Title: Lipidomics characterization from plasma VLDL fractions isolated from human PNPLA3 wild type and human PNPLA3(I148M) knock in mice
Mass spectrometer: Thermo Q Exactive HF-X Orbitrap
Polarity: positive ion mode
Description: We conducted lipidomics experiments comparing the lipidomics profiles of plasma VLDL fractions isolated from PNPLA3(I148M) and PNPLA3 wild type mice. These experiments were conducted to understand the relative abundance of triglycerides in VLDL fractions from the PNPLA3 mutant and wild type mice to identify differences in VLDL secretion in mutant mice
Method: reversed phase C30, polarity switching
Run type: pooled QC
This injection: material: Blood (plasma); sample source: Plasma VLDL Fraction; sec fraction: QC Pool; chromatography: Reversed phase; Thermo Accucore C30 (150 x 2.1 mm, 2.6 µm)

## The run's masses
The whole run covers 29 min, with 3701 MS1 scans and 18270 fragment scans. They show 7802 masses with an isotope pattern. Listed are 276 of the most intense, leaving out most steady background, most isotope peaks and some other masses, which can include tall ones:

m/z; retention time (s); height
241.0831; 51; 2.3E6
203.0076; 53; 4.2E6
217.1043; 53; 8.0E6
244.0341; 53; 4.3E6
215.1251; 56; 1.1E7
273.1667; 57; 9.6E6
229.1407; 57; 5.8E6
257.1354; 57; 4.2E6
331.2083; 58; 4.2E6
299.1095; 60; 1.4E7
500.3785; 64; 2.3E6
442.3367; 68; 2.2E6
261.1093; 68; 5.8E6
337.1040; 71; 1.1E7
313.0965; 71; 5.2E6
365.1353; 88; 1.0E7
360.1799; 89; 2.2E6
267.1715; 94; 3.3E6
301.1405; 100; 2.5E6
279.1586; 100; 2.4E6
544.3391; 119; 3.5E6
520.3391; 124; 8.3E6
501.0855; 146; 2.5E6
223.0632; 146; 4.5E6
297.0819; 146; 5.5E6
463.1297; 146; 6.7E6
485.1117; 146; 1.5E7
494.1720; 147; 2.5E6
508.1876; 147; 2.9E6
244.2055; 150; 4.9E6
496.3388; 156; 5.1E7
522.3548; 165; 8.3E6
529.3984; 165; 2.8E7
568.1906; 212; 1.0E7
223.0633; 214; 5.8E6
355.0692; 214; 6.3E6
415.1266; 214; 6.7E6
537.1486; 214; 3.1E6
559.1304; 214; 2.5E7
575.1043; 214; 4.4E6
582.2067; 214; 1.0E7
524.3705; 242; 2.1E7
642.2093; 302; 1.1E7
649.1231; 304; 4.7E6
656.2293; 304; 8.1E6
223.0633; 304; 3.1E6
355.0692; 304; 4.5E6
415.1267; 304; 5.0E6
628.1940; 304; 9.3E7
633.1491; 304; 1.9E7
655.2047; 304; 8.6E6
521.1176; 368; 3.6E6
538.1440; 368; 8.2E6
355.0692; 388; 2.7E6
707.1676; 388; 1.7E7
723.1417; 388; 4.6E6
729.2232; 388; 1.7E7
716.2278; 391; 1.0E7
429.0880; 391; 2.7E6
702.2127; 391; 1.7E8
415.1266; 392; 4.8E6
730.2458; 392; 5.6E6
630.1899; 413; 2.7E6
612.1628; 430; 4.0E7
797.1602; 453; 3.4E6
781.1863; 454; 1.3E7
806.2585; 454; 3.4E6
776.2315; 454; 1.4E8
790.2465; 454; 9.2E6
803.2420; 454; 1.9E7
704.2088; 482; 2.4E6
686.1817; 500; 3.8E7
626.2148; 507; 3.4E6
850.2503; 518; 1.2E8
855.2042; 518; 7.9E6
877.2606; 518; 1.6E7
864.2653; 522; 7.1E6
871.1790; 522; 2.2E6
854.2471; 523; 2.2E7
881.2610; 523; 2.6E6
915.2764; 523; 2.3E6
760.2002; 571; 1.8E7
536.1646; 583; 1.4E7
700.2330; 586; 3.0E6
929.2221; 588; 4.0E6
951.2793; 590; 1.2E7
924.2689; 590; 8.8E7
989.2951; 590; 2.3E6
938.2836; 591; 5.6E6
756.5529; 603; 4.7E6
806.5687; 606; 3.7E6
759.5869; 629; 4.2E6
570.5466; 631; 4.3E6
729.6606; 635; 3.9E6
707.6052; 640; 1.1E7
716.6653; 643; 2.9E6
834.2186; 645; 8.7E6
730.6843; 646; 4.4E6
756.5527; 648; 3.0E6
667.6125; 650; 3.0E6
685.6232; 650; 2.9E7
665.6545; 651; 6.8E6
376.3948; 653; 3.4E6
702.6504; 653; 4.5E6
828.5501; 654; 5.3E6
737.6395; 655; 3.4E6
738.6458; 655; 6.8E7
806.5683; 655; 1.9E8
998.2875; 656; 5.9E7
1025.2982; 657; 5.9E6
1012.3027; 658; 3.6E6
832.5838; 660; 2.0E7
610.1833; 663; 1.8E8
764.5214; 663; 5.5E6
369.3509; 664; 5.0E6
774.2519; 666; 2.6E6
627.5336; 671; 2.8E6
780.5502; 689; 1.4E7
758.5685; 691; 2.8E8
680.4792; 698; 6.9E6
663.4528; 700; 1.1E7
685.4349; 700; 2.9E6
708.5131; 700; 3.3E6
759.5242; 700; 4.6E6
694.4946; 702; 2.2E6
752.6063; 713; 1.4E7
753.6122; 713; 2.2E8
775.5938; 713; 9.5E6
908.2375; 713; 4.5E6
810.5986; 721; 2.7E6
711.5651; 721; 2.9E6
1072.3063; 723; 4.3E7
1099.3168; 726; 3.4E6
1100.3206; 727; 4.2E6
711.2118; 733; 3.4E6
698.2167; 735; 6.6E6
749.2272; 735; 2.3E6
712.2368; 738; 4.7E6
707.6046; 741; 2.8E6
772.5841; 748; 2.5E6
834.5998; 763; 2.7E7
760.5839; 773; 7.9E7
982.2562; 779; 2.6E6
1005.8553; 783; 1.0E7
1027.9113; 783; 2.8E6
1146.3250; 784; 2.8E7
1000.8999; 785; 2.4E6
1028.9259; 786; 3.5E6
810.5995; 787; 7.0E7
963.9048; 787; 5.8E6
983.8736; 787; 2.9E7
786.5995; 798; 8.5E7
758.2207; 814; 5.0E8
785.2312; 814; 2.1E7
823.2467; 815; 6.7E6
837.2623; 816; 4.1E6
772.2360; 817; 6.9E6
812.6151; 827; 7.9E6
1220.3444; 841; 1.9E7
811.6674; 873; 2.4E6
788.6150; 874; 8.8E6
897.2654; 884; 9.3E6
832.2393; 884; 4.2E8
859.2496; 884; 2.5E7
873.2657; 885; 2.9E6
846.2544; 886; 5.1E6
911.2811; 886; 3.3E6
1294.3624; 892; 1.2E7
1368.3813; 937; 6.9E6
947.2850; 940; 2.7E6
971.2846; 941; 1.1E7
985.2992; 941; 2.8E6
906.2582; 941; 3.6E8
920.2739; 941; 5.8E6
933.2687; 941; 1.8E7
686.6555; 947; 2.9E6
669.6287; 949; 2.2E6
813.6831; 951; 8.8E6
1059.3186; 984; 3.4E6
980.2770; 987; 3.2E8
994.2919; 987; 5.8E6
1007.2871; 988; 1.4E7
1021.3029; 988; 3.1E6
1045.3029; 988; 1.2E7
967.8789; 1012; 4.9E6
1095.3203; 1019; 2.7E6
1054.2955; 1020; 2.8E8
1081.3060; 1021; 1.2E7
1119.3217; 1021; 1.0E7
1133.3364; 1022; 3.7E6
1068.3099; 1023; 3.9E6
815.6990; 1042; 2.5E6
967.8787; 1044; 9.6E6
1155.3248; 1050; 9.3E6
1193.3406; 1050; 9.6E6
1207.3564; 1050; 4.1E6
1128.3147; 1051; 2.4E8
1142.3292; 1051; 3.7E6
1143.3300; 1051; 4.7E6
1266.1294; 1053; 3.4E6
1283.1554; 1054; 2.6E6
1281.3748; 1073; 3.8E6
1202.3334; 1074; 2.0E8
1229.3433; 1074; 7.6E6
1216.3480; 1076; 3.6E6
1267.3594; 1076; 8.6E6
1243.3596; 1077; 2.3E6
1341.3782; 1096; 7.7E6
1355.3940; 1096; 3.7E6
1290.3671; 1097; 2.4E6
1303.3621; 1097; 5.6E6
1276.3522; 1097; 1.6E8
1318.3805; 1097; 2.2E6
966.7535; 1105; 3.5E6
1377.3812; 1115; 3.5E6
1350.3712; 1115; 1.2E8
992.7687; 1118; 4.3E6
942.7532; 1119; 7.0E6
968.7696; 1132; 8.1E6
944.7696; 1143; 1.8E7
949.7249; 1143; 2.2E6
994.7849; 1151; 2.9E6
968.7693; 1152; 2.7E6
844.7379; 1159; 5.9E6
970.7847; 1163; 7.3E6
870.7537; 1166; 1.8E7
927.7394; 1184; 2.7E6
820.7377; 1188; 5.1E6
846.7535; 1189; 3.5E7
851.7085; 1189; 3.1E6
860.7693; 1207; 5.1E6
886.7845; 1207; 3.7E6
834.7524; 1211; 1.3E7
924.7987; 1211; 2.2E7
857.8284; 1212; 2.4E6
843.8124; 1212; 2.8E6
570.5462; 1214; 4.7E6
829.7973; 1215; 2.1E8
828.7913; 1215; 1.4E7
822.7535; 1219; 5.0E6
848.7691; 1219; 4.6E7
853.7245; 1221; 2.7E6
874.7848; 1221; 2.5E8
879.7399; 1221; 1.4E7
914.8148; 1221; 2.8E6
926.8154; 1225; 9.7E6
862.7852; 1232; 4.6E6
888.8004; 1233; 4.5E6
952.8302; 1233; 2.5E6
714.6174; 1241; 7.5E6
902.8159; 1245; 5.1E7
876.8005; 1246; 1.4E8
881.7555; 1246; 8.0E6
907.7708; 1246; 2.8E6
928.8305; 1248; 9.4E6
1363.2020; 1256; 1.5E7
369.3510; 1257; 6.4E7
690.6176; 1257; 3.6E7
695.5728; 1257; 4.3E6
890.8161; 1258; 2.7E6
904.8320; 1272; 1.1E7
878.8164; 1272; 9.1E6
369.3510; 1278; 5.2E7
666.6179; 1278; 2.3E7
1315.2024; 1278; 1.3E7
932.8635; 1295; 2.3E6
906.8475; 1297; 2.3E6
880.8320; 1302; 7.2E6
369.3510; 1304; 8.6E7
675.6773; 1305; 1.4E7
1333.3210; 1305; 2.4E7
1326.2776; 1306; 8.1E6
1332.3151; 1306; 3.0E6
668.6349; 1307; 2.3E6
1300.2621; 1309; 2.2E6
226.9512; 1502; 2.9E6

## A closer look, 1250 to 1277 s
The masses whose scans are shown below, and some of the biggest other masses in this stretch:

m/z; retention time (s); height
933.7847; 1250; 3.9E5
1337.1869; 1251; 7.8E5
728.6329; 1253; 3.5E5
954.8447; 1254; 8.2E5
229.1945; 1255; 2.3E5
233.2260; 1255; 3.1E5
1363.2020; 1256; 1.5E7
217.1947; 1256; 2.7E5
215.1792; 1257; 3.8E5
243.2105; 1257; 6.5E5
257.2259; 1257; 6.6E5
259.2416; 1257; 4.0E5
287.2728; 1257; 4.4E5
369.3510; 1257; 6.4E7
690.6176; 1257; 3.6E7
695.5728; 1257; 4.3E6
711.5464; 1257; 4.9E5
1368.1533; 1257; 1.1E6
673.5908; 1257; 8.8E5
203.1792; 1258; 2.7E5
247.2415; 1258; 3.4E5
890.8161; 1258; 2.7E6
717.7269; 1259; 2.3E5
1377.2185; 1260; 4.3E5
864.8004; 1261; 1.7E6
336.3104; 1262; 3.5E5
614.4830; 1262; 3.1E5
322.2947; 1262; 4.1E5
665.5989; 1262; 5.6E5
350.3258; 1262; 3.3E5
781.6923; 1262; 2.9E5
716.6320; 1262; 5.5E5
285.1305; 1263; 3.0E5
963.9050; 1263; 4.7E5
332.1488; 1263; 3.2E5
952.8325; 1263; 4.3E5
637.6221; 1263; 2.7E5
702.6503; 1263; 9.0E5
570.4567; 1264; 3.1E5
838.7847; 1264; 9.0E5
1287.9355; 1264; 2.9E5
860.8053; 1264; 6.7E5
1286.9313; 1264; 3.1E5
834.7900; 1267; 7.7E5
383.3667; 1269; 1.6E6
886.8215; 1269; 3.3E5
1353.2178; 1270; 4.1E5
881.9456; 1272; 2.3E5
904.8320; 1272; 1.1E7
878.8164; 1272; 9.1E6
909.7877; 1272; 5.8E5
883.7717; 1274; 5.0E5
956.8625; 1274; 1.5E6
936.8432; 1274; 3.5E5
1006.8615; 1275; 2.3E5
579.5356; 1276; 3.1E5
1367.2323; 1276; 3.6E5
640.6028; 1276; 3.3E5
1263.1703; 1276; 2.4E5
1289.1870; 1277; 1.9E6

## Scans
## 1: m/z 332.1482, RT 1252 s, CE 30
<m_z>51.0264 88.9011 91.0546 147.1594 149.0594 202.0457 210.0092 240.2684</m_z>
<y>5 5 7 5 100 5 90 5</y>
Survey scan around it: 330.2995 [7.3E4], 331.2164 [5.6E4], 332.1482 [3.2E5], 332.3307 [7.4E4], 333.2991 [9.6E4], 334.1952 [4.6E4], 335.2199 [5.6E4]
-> Ion formula C18H22NO5+; adduct and structure open. A better scan would help confirm this. (p = 0.91).
Fragment ions: 91.0546 = C7H7+ | 149.0594 = C9H9O2+

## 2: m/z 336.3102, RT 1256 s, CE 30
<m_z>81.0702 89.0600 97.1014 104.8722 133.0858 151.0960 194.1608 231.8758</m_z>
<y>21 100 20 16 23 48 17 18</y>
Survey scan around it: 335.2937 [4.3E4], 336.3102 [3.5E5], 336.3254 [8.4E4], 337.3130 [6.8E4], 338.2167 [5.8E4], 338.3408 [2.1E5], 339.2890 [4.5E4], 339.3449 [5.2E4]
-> Tentatively Triethylene Glycol Monododecyl Ether, CCCCCCCCCCCCOCCOCCOCCO or a related isomer (C18H38O4, [M+NH4]+). (p = 0.51).
Fragment ions: 81.0702 = C6H9+ | 97.1014 = C7H13+ | 151.0960 = C6H15O4+

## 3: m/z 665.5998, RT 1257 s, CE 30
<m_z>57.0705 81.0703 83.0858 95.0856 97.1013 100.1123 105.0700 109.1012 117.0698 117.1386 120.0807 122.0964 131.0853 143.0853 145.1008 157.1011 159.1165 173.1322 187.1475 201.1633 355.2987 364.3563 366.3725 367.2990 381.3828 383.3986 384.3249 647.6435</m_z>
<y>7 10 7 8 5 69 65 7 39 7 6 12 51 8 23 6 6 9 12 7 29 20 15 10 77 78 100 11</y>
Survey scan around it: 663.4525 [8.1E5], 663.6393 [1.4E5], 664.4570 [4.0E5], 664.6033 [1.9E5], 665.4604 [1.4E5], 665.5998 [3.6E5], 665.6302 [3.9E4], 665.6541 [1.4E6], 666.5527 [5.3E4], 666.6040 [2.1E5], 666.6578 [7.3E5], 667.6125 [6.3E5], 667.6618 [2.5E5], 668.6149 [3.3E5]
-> Fragments with one fitting formula: 173.1322 C13H17+, 157.1011 C12H13+, 143.0853 C11H11+, 131.0853 C10H11+, 122.0964 C8H12N+, 120.0807 C8H10N+, 117.1386 C6H17N2+, 117.0698 C9H9+, 109.1012 C8H13+, 105.0700 C8H9+, 100.1123 C6H14N+, 97.1013 C7H13+, 95.0856 C7H11+, 83.0858 C6H11+, 81.0703 C6H9+. The spectrum may be mixed.

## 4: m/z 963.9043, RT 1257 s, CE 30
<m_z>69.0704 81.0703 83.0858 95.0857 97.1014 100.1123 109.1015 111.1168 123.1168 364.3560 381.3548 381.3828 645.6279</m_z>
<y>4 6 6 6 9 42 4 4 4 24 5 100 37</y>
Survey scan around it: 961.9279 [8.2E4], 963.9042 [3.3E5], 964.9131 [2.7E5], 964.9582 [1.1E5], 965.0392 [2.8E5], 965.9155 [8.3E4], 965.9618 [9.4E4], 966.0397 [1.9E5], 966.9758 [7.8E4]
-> Fragments with one fitting formula: 100.1123 C6H14N+, 97.1014 C7H13+, 95.0857 C7H11+, 83.0858 C6H11+, 81.0703 C6H9+.

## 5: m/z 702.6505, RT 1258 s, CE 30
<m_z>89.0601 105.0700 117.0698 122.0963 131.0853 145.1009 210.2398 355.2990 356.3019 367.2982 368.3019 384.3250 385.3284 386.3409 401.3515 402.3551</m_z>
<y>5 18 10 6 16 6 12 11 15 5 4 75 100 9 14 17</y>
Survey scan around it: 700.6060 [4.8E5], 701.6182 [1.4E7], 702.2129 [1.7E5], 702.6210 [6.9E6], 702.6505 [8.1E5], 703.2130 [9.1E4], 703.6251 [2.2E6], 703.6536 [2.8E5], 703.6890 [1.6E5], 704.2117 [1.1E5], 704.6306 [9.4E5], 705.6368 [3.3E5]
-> Fragments with one fitting formula: 145.1009 C11H13+, 131.0853 C10H11+, 122.0963 C8H12N+, 117.0698 C9H9+, 105.0700 C8H9+, 89.0601 C4H9O2+. The spectrum may be mixed.

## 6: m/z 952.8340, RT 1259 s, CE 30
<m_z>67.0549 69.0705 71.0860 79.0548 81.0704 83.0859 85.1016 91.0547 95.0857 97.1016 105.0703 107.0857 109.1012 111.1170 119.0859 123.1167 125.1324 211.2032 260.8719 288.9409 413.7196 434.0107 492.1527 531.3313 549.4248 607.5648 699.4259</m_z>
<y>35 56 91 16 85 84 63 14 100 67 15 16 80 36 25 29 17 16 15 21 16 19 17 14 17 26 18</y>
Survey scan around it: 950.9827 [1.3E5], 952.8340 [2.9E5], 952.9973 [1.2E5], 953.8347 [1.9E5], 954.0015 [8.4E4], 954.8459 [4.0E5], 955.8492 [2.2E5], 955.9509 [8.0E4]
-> Fragments with one fitting formula: 125.1324 C9H17+, 123.1167 C9H15+, 119.0859 C9H11+, 111.1170 C8H15+, 109.1012 C8H13+, 107.0857 C8H11+, 105.0703 C8H9+, 97.1016 C7H13+, 95.0857 C7H11+, 91.0547 C7H7+, 85.1016 C6H13+, 83.0859 C6H11+, 81.0704 C6H9+, 79.0548 C6H7+, 71.0860 C5H11+. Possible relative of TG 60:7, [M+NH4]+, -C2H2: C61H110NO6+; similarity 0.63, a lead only.

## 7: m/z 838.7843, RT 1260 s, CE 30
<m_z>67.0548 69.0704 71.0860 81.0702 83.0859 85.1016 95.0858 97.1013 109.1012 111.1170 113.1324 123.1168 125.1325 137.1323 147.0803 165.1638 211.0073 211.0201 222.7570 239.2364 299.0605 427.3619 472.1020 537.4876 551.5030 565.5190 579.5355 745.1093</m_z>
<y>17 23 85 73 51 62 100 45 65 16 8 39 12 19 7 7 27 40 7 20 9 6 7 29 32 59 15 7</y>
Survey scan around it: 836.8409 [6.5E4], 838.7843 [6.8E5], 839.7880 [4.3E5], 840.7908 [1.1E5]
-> Lipid: TG 49:0 (C52H100O6, [M+NH4]+). Only the total of carbons and double bonds is known.
Fragment ions: 67.0548 = C5H7+ | 69.0704 = C5H9+ | 71.0860 = C5H11+ | 81.0702 = C6H9+ | 83.0859 = C6H11+ | 85.1016 = C6H13+ | 95.0858 = C7H11+ | 97.1013 = C7H13+ | 109.1012 = C8H13+ | 111.1170 = C8H15+ | 113.1324 = C8H17+ | 123.1168 = C9H15+ | 125.1325 = C9H17+ | 137.1323 = C10H17+ | 147.0803 = C10H11O+ | 165.1638 = C12H21+ | 239.2364 = C16H31O+ | 537.4876 = C34H65O4+ | 551.5030 = C35H67O4+ | 565.5190 = C36H69O4+ | 579.5355 = C37H71O4+

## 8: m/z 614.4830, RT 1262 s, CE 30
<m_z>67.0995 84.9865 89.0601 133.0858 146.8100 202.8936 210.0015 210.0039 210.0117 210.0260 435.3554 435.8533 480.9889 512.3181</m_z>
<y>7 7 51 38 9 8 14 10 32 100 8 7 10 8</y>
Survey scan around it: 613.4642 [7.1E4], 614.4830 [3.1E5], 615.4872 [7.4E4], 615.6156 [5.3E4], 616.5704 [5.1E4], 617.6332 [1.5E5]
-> Tentative composition C31H68NO10+.

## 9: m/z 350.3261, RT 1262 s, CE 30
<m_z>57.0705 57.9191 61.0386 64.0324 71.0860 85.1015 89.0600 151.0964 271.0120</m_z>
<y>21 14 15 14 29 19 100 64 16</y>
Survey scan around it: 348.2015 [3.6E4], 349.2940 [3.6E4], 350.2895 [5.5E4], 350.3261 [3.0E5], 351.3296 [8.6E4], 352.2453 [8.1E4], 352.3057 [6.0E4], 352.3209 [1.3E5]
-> Tentatively 2-[2-(2-tridecoxyethoxy)ethoxy]ethanol, CCCCCCCCCCCCCOCCOCCOCCO or a related isomer (C19H40O4, [M+NH4]+). (p = 0.52). Class: Organooxygen compounds.
Fragment ions: 57.0705 = C4H9+ | 71.0860 = C5H11+ | 85.1015 = C6H13+ | 151.0964 = C6H15O4+
Chance of each structure for C19H40O4 [M+NH4]+: 2-[2-(2-tridecoxyethoxy)ethoxy]ethanol, CCCCCCCCCCCCCOCCOCCOCCO (0.34) | 2-[2-[2-(11-methyldodecoxy)ethoxy]ethoxy]ethanol, CC(C)CCCCCCCCCCOCCOCCOCCO (0.07) | none of these (0.59)

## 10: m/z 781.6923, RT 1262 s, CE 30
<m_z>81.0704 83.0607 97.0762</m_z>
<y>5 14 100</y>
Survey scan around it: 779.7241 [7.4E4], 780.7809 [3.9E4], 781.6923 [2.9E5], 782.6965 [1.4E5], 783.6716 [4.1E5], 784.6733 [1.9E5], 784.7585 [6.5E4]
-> Fragments with one fitting formula: 97.0762 C5H9N2+, 83.0607 C4H7N2+.

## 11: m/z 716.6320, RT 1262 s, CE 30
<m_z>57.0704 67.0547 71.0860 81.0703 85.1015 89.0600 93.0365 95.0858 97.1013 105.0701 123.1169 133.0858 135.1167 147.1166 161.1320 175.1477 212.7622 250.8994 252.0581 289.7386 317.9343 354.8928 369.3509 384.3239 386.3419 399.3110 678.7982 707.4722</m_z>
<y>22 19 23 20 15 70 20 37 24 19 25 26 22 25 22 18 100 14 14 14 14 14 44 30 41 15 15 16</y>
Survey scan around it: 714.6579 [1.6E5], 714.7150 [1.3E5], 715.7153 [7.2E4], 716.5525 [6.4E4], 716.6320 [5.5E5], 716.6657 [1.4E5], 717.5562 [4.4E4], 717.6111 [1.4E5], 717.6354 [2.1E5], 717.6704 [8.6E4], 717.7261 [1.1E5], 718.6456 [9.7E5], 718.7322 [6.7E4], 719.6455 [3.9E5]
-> Fragments with one fitting formula: 147.1166 C11H15+, 135.1167 C10H15+, 133.0858 C6H13O3+, 123.1169 C9H15+, 105.0701 C8H9+, 97.1013 C7H13+, 95.0858 C7H11+, 89.0600 C4H9O2+, 85.1015 C6H13+, 81.0703 C6H9+, 71.0860 C5H11+, 67.0547 C5H7+, 57.0704 C4H9+.

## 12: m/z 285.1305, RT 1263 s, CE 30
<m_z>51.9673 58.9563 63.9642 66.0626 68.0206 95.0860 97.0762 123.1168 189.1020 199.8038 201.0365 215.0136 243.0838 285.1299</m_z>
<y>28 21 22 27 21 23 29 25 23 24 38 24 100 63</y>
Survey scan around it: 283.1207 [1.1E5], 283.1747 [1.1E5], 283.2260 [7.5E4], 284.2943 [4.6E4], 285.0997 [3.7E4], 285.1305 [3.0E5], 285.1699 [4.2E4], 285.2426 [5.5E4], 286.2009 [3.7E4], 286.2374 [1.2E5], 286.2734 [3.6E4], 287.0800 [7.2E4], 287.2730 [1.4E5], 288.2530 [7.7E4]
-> Mass differences fit C3H6 to 243.0838. Fragments with one fitting formula: 123.1168 C9H15+, 97.0762 C5H9N2+, 95.0860 C7H11+. Candidate ion formulas, none certain: C18H21OS+ 0.17.

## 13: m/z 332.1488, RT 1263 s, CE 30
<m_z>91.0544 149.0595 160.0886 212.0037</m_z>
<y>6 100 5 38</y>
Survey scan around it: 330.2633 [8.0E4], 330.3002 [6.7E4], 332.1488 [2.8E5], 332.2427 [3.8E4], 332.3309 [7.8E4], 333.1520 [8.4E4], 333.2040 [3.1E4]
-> Ion formula C18H22NO5+; adduct and structure open. (p = 0.94).
Fragment ions: 91.0544 = C7H7+ | 149.0595 = C9H9O2+

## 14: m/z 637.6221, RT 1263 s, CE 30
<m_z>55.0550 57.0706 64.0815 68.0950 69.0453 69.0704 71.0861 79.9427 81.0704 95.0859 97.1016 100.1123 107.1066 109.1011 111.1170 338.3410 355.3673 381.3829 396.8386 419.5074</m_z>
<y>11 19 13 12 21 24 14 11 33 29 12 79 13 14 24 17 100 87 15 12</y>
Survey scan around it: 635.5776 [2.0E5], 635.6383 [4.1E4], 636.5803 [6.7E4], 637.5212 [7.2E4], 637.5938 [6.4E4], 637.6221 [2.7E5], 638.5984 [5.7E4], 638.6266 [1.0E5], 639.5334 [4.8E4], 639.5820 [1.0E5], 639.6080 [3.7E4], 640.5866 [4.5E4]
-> Ion C40H81N2O3+, likely [M+H]+ of C40H80N2O3; structure open.

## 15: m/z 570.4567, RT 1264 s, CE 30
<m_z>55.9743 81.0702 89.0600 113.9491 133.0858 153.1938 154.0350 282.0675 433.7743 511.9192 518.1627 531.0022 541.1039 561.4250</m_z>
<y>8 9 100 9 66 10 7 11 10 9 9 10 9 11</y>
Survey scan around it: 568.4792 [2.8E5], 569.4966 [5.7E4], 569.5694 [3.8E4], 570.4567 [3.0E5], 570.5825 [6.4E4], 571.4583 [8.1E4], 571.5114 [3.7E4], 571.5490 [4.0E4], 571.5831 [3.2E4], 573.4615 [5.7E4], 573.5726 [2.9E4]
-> Ion C29H64NO9+, likely [M+NH4]+ of C29H60O9; structure open. (p = 0.90). Class: Organooxygen compounds. A better scan would help confirm this.
Fragment ions: 81.0702 = C6H9+ | 89.0600 = C4H9O2+ | 133.0858 = C6H13O3+ | 154.0350 = C3H8NO6+
Chance of each structure for C29H60O9 [M+NH4]+: CCCCCCCCCCCC(C)OCCOCCOCCOCCOCCOCCOCCOCCO (0.23) | CCCCCCCCCCCCCOCCOCCOCCOCCOCCOCCOCCOCCO (0.13) | CCCCCCCCCCC(CC)OCCOCCOCCOCCOCCOCCOCCOCCO (in silico) (0.03) | CCCCCCC(CCCCCC)OCCOCCOCCOCCOCCOCCOCCOCCO (in silico) (0.03) | none of these (0.58)

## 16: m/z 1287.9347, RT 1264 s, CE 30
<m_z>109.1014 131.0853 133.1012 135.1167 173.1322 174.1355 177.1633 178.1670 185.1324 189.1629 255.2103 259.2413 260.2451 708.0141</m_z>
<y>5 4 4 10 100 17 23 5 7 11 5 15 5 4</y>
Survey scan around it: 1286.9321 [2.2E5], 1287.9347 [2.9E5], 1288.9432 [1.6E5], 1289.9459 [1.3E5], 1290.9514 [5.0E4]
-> Fragments with one fitting formula: 173.1322 C13H17+, 135.1167 C10H15+.

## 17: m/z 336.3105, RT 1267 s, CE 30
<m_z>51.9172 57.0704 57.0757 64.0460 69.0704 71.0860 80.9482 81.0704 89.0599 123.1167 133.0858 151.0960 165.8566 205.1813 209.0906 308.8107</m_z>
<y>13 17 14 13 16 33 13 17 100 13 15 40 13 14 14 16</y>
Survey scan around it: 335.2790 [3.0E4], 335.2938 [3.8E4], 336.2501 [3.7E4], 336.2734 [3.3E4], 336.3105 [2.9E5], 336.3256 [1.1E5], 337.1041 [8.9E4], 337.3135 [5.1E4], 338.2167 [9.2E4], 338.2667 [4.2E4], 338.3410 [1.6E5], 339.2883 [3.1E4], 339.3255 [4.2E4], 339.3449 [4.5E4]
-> Tentatively Triethylene Glycol Monododecyl Ether, CCCCCCCCCCCCOCCOCCOCCO or a related isomer (C18H38O4, [M+NH4]+). (p = 0.65).
Fragment ions: 57.0704 = C4H9+ | 69.0704 = C5H9+ | 71.0860 = C5H11+ | 81.0704 = C6H9+ | 123.1167 = C9H15+ | 151.0960 = C6H15O4+

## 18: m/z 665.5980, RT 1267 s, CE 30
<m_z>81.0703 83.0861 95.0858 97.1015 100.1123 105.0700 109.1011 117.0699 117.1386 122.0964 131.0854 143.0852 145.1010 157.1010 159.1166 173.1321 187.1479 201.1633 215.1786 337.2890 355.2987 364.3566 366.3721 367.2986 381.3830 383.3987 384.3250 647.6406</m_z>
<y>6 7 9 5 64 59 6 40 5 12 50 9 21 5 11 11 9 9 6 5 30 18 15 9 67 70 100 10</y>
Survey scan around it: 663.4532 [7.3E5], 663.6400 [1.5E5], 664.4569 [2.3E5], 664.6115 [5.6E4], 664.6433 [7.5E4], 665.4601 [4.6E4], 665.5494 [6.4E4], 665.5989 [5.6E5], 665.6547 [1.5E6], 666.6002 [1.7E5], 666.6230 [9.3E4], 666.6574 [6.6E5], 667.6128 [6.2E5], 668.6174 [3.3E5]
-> Fragments with one fitting formula: 173.1321 C13H17+, 159.1166 C12H15+, 157.1010 C12H13+, 145.1010 C11H13+, 143.0852 C11H11+, 131.0854 C10H11+, 122.0964 C8H12N+, 117.1386 C6H17N2+, 117.0699 C9H9+, 109.1011 C8H13+, 105.0700 C8H9+, 100.1123 C6H14N+, 95.0858 C7H11+, 83.0861 C6H11+, 81.0703 C6H9+. The spectrum may be mixed.

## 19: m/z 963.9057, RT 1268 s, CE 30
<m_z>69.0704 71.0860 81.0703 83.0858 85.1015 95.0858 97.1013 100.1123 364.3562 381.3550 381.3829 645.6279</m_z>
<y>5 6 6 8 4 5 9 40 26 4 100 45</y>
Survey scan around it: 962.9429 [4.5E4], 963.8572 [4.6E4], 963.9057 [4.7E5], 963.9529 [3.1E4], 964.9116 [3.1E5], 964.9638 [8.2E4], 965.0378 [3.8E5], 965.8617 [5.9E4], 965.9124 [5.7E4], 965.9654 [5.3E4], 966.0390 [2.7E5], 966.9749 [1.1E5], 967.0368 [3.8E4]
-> Fragments with one fitting formula: 100.1123 C6H14N+, 97.1013 C7H13+, 95.0858 C7H11+, 83.0858 C6H11+, 81.0703 C6H9+, 71.0860 C5H11+, 69.0704 C5H9+.

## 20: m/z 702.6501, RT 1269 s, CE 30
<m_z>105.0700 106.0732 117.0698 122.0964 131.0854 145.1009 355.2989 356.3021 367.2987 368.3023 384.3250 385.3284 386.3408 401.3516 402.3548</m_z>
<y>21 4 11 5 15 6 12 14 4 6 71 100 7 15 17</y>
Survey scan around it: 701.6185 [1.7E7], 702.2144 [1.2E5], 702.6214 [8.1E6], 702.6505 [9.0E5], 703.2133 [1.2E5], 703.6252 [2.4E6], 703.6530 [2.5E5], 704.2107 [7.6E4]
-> Fragments with one fitting formula: 145.1009 C11H13+, 131.0854 C10H11+, 117.0698 C9H9+, 105.0700 C8H9+. The spectrum may be mixed.

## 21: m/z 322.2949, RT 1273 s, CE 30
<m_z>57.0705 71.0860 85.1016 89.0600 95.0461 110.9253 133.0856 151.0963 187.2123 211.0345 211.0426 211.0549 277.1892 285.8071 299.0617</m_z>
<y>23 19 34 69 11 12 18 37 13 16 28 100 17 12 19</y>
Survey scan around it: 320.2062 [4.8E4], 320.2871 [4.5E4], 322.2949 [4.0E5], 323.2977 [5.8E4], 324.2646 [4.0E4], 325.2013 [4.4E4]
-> Ion C17H40NO4+, likely [M+NH4]+ of C17H36O4; structure open. Some main peaks are unassigned, so the spectrum may be mixed.

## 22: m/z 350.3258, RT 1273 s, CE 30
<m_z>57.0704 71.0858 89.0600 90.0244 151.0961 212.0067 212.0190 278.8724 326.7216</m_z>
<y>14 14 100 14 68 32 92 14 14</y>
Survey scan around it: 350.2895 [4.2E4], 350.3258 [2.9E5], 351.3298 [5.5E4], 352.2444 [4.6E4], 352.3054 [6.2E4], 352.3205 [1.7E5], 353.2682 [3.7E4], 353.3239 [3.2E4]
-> Tentatively 2-[2-(2-tridecoxyethoxy)ethoxy]ethanol, CCCCCCCCCCCCCOCCOCCOCCO or a related isomer (C19H40O4, [M+NH4]+). (p = 0.51). Class: Organooxygen compounds.
Fragment ions: 57.0704 = C4H9+ | 71.0858 = C5H11+ | 151.0961 = C6H15O4+
Chance of each structure for C19H40O4 [M+NH4]+: 2-[2-(2-tridecoxyethoxy)ethoxy]ethanol, CCCCCCCCCCCCCOCCOCCOCCO (0.28) | 2-[2-[2-(11-methyldodecoxy)ethoxy]ethoxy]ethanol, CC(C)CCCCCCCCCCOCCOCCOCCO (0.05) | CCC(C)CCCCCCCCCOCCOCCOCCO (in silico) (0.04) | none of these (0.63)

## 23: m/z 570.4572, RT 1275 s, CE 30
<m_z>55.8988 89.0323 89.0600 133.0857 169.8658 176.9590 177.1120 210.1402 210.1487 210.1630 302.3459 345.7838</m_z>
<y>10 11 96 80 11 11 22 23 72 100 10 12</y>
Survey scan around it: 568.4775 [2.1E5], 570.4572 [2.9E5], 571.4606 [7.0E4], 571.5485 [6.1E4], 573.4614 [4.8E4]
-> Tentative composition C29H64NO9+. (p = 0.59).
Fragment ions: 89.0600 = C4H9O2+ | 133.0857 = C6H13O3+ | 177.1120 = C8H17O4+ | 210.1402 = C16H18+• | 210.1487 = C12H20NO2+

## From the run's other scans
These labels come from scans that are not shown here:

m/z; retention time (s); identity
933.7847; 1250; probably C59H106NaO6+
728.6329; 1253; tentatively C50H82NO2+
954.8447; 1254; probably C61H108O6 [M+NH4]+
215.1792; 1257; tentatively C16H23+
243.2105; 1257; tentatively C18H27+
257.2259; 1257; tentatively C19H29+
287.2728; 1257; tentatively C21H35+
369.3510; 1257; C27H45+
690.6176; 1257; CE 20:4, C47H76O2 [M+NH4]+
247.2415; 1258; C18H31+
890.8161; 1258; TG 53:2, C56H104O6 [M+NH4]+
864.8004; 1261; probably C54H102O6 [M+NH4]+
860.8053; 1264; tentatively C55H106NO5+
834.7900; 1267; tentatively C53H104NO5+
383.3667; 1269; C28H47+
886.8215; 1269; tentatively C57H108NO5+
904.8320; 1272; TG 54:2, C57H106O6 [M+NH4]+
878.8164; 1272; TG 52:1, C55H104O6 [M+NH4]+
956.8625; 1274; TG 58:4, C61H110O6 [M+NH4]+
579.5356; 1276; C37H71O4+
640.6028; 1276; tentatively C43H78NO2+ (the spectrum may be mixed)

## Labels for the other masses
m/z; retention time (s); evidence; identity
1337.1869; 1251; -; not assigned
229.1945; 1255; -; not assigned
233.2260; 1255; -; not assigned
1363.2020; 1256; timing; probably [2M+NH4]+ of the molecule that gives 690.6176 (CE 20:4)
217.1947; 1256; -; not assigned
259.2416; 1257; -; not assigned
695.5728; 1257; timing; probably [M+Na]+ of the molecule that gives 690.6176 (CE 20:4)
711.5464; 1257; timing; probably [M+K]+ of the molecule that gives 690.6176 (CE 20:4)
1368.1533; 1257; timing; probably [2M+Na]+ of the molecule that gives 690.6176 (CE 20:4)
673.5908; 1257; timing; probably [M+H]+ of the molecule that gives 690.6176 (CE 20:4)
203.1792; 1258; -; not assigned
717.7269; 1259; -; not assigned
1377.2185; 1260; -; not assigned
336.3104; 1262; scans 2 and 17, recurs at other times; tentatively Triethylene Glycol Monododecyl Ether or an isomer, C18H38O4 [M+NH4]+, usually a lab contaminant (perhaps background, or a peak's tail)
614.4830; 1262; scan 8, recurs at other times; tentatively C31H68NO10+ (perhaps background, or a peak's tail)
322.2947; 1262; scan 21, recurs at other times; probably C17H36O4 [M+NH4]+ (the spectrum may be mixed) (perhaps background, or a peak's tail)
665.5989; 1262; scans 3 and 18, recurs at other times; not assigned (perhaps background, or a peak's tail)
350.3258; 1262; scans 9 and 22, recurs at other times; tentatively 2-[2-(2-tridecoxyethoxy)ethoxy]ethanol or an isomer, C19H40O4 [M+NH4]+, usually a lab contaminant (perhaps background, or a peak's tail)
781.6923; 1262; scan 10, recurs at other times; not assigned (perhaps background, or a peak's tail)
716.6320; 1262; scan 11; not assigned
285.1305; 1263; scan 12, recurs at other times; not assigned (perhaps background, or a peak's tail)
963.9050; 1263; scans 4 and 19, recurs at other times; not assigned (perhaps background, or a peak's tail)
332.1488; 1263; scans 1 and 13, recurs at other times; probably C18H22NO5+ (perhaps background, or a peak's tail)
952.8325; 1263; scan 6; not assigned
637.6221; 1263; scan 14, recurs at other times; probably C40H80N2O3 [M+H]+ (perhaps background, or a peak's tail)
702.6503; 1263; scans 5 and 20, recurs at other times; not assigned (perhaps background, or a peak's tail)
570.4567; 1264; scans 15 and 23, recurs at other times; probably C29H60O9 [M+NH4]+ (perhaps background, or a peak's tail)
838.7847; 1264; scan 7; TG 49:0, C52H100O6 [M+NH4]+
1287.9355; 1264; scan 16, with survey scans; probably an isotope peak of 1286.9313
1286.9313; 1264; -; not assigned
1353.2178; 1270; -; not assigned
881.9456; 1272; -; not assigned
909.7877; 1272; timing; probably [M+Na]+ of the molecule that gives 904.8320 (TG 54:2)
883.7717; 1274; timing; probably [M+Na]+ of the molecule that gives 878.8164 (TG 52:1)
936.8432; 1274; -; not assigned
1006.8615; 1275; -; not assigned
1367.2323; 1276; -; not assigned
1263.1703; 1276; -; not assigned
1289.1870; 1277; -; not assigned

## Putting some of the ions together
- At 1257 s, 6 masses probably come from one molecule, CE 20:4 (C47H76O2): 690.6176 [M+NH4]+, 673.5908 [M+H]+, 695.5728 [M+Na]+, 711.5464 [M+K]+, 1368.1533 [2M+Na]+ and 1363.2020 [2M+NH4]+.
- At 1272 s, 2 masses probably come from one molecule, TG 54:2 (C57H106O6): 904.8320 [M+NH4]+ and 909.7877 [M+Na]+.
- At 1272 s, 2 masses probably come from one molecule, TG 52:1 (C55H104O6): 878.8164 [M+NH4]+ and 883.7717 [M+Na]+.